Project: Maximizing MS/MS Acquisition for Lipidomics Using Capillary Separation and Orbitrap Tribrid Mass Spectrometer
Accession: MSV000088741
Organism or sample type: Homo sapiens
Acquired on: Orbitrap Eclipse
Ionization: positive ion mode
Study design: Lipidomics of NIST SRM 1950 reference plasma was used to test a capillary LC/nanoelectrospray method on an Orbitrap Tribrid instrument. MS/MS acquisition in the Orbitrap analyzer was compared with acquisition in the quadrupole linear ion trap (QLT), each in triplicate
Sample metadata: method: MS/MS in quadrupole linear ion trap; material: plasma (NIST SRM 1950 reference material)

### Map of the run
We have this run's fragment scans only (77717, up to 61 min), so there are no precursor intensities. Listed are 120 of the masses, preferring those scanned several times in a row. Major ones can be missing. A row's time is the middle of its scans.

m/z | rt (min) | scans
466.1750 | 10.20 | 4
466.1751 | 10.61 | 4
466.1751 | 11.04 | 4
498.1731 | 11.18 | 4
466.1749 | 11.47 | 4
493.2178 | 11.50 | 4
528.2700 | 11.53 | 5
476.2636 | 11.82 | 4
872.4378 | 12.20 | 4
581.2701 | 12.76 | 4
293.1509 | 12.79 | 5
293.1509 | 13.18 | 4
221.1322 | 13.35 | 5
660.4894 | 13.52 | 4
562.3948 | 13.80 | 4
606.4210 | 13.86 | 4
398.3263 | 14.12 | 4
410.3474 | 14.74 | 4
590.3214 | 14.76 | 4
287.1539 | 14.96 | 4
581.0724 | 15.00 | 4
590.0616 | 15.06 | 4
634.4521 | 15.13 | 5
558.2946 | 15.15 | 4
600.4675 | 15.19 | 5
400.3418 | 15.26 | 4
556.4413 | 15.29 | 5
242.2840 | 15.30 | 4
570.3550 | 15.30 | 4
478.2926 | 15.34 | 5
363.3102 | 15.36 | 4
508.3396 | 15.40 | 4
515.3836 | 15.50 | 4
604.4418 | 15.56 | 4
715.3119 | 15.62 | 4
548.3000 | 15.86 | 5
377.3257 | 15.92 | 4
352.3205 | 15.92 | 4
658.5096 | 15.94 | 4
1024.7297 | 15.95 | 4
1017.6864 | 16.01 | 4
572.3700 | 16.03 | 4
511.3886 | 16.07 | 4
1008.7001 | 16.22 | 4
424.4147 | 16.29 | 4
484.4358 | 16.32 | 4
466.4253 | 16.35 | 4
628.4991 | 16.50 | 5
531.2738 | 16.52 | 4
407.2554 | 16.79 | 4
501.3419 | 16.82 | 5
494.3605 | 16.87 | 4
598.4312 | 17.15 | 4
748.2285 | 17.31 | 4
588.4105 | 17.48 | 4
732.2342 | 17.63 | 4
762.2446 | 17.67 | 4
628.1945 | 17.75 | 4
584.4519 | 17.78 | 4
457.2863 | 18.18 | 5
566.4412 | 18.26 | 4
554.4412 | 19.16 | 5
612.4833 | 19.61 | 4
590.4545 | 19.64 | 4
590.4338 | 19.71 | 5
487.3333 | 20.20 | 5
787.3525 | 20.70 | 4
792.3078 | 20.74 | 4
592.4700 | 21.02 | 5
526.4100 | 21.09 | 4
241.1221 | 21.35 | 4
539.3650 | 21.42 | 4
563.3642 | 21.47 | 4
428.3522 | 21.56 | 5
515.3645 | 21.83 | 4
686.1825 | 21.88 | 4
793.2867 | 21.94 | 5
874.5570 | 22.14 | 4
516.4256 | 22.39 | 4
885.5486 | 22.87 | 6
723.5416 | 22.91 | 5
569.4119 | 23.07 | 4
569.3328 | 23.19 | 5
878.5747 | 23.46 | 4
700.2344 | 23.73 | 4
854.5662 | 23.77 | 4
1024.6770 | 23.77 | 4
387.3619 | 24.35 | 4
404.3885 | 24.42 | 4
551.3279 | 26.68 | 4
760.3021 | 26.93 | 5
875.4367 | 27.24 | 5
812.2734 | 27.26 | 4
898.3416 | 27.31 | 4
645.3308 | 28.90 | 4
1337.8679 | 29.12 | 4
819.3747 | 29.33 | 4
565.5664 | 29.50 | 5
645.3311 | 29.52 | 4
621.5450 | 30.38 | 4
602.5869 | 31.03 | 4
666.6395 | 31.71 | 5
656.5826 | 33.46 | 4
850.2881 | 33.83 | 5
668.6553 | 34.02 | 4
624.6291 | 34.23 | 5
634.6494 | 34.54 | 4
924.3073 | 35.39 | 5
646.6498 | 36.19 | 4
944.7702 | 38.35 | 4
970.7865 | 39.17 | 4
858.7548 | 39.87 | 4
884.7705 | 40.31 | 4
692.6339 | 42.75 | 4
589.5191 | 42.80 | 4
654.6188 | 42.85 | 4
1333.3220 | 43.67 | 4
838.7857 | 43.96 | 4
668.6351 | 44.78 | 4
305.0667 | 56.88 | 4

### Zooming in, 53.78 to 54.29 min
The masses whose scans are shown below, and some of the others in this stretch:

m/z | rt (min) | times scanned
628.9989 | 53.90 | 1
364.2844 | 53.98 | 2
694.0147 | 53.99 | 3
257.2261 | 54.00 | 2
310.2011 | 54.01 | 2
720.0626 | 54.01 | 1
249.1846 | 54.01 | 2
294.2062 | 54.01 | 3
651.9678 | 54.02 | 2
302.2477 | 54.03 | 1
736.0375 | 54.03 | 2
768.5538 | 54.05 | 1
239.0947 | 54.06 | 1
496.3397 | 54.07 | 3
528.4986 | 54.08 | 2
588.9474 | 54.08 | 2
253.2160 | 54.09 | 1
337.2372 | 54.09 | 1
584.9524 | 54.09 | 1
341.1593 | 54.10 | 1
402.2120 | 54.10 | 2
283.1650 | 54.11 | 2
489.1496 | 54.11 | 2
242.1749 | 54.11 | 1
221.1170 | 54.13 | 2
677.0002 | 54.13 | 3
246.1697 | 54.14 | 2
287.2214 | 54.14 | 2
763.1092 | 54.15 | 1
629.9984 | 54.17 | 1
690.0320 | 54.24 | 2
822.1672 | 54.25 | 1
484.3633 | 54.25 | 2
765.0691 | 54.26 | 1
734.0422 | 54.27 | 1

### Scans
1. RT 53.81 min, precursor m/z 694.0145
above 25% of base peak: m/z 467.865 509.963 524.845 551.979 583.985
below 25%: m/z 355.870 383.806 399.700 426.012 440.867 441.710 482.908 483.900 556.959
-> Likely inorganic or metal-containing ion. (p = 0.65)

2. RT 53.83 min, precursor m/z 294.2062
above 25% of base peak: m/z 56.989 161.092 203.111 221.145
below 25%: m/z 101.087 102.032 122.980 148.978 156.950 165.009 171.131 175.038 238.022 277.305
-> Best ion formula, uncertain: C17H28NO3+. Much of the strong signal is not assigned to this ion.

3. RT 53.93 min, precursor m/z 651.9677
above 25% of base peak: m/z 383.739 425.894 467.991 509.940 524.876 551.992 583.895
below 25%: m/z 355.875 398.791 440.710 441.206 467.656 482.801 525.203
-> Likely inorganic or metal-containing ion. (p = 0.65)

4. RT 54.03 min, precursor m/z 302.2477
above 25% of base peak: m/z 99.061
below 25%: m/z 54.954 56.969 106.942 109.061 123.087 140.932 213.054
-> Best ion formula, uncertain: C20H32NO+. Much of the strong signal is not assigned to this ion.

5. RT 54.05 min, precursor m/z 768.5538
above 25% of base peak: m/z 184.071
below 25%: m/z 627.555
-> Ion formula C43H79NO8P+; adduct and structure open.

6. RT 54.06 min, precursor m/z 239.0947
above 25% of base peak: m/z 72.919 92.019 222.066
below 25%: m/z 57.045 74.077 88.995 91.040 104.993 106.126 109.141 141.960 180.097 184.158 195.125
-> Formula: undetermined. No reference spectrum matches.

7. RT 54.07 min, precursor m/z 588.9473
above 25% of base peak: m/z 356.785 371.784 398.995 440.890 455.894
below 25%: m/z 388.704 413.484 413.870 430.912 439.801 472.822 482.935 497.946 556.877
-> Likely inorganic or metal-containing ion. (p = 0.65)

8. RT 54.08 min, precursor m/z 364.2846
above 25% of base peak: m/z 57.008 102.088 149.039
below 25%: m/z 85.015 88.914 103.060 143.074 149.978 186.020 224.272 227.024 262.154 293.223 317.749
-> Best ion formula, uncertain: C22H38NO3+. Much of the strong signal is not assigned to this ion.

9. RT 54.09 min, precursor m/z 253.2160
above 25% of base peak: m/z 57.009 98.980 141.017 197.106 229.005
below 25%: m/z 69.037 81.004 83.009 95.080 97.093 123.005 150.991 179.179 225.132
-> Formula: undetermined. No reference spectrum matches.

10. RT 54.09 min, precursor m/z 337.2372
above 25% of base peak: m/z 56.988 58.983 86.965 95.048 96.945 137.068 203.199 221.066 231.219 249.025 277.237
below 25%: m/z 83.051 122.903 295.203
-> Best ion formula, uncertain: C20H33O4+. Much of the strong signal is not assigned to this ion.

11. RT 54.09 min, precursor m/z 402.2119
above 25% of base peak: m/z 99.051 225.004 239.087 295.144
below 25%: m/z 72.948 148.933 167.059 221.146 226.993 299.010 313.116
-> Likely siloxane background ion. A better scan would help confirm this. (p = 0.93)

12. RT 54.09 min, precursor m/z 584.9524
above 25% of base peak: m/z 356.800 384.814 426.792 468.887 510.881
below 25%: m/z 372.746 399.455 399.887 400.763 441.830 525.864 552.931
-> Likely inorganic or metal-containing ion. (p = 0.65)

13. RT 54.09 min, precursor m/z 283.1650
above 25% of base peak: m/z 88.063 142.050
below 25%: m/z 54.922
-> Best ion formula, uncertain: C14H23N2O4+. A better scan would help confirm this. (p = 0.73).
Possible structures for C7H11NO2 [2M+H]+ (probability):
- 1-morpholin-4-ylprop-2-en-1-one, C=CC(=O)N1CCOCC1: 24%
- none of these: 76%
Peaks:
- 142.050: C6H8NO3+

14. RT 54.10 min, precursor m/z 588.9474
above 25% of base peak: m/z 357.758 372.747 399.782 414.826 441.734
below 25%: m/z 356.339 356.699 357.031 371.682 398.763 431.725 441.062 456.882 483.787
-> Likely inorganic or metal-containing ion. (p = 0.65)

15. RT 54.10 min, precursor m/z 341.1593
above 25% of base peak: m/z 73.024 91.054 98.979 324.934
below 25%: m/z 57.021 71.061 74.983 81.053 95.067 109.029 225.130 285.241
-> Best ion formula, uncertain: C17H25O7+. Another ion of the same compound would help confirm this. Much of the strong signal is not assigned to this ion.

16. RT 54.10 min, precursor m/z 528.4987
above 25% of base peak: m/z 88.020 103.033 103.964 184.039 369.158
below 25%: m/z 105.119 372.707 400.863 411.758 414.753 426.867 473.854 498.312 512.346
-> Best ion formula, uncertain: C32H66NO4+. Much of the strong signal is not assigned to this ion.

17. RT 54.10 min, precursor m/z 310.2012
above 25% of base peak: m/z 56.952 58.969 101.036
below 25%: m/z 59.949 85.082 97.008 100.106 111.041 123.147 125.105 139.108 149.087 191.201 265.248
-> Best ion formula, uncertain: C17H28NO4+. Much of the strong signal is not assigned to this ion.

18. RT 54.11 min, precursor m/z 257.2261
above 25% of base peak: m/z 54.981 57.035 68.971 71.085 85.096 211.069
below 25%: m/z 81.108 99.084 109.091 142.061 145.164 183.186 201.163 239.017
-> Losses from the precursor: C4H8 to 201.163. Formula: undetermined. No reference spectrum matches.

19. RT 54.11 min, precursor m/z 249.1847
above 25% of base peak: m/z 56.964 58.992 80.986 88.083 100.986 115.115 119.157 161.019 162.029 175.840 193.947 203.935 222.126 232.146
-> Best ion formula, uncertain: C16H25O2+. Much of the strong signal is not assigned to this ion.

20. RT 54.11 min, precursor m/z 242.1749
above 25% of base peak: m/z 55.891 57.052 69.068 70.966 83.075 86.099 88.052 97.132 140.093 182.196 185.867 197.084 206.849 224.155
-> Formula: undetermined. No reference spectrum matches.

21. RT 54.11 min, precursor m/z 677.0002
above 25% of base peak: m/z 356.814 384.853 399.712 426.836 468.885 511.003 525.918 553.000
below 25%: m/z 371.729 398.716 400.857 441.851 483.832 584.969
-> Likely inorganic or metal-containing ion. (p = 0.65)

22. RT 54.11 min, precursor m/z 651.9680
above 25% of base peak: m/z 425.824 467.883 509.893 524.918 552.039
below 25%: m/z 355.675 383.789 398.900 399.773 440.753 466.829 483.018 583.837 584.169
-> Likely inorganic or metal-containing ion. (p = 0.65)

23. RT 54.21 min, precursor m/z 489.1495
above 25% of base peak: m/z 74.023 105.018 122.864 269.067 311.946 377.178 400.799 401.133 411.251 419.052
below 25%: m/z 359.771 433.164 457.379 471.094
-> Formula: undetermined. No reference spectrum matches.

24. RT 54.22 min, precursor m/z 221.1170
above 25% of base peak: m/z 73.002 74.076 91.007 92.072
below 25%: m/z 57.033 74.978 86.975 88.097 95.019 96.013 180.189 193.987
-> Best ion formula, uncertain: C13H17O3+. A better scan would help confirm this. Much of the strong signal is not assigned to this ion.

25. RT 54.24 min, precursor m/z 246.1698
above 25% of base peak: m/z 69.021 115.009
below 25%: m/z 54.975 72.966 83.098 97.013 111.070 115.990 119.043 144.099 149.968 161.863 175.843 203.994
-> Best ion formula, uncertain: C12H24NO4+. Much of the strong signal is not assigned to this ion.

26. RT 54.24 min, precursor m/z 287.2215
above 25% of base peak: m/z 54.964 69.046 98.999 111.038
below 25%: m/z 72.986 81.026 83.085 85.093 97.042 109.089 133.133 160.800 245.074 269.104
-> Best ion formula, uncertain: C16H31O4+. Much of the strong signal is not assigned to this ion.

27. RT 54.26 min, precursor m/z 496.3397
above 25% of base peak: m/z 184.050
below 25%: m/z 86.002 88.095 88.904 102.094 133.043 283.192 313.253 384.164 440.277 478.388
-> Best ion formula, uncertain: C24H51NO7P+. A better scan would help confirm this.

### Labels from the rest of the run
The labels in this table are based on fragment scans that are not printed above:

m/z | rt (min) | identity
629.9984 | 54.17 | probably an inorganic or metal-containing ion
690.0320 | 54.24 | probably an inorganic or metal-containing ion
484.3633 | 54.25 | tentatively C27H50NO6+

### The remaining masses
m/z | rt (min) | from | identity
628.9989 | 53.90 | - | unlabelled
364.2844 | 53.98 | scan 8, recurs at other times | tentatively C22H38NO3+ (the spectrum may be mixed) (perhaps background, or a peak's tail)
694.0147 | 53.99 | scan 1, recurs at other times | probably an inorganic or metal-containing ion (perhaps background, or a peak's tail)
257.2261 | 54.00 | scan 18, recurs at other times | unlabelled (perhaps background, or a peak's tail)
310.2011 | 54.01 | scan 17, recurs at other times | tentatively C17H28NO4+ (the spectrum may be mixed) (perhaps background, or a peak's tail)
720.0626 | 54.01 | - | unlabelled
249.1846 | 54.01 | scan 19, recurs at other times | tentatively C16H25O2+ (the spectrum may be mixed) (perhaps background, or a peak's tail)
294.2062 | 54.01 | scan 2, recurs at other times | tentatively C17H28NO3+ (the spectrum may be mixed) (perhaps background, or a peak's tail)
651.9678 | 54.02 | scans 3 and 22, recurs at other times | probably an inorganic or metal-containing ion (perhaps background, or a peak's tail)
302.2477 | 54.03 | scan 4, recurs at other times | tentatively C20H32NO+ (the spectrum may be mixed) (perhaps background, or a peak's tail)
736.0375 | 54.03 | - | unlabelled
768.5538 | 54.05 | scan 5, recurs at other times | probably C43H79NO8P+ (perhaps background, or a peak's tail)
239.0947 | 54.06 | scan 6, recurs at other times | unlabelled (perhaps background, or a peak's tail)
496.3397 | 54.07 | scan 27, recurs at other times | tentatively C24H51NO7P+ (perhaps background, or a peak's tail)
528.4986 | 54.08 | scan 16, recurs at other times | tentatively C32H66NO4+ (the spectrum may be mixed) (perhaps background, or a peak's tail)
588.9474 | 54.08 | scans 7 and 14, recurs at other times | probably an inorganic or metal-containing ion (perhaps background, or a peak's tail)
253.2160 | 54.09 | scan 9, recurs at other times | unlabelled (perhaps background, or a peak's tail)
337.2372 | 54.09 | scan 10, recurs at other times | tentatively C20H33O4+ (the spectrum may be mixed) (perhaps background, or a peak's tail)
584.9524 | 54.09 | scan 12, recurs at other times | probably an inorganic or metal-containing ion (perhaps background, or a peak's tail)
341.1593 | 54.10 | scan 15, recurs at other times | tentatively C17H25O7+ (the spectrum may be mixed) (perhaps background, or a peak's tail)
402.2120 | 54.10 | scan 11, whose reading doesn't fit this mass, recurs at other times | unlabelled (perhaps background, or a peak's tail)
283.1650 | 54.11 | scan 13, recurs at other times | tentatively C14H23N2O4+ (perhaps background, or a peak's tail)
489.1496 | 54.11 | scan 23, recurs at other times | unlabelled (perhaps background, or a peak's tail)
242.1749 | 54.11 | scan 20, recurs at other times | unlabelled (perhaps background, or a peak's tail)
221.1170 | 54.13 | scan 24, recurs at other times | tentatively C13H17O3+ (the spectrum may be mixed) (perhaps background, or a peak's tail)
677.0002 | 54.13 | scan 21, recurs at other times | probably an inorganic or metal-containing ion (perhaps background, or a peak's tail)
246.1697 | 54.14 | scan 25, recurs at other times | tentatively C12H24NO4+ (the spectrum may be mixed) (perhaps background, or a peak's tail)
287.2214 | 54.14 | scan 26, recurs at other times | tentatively C16H31O4+ (the spectrum may be mixed) (perhaps background, or a peak's tail)
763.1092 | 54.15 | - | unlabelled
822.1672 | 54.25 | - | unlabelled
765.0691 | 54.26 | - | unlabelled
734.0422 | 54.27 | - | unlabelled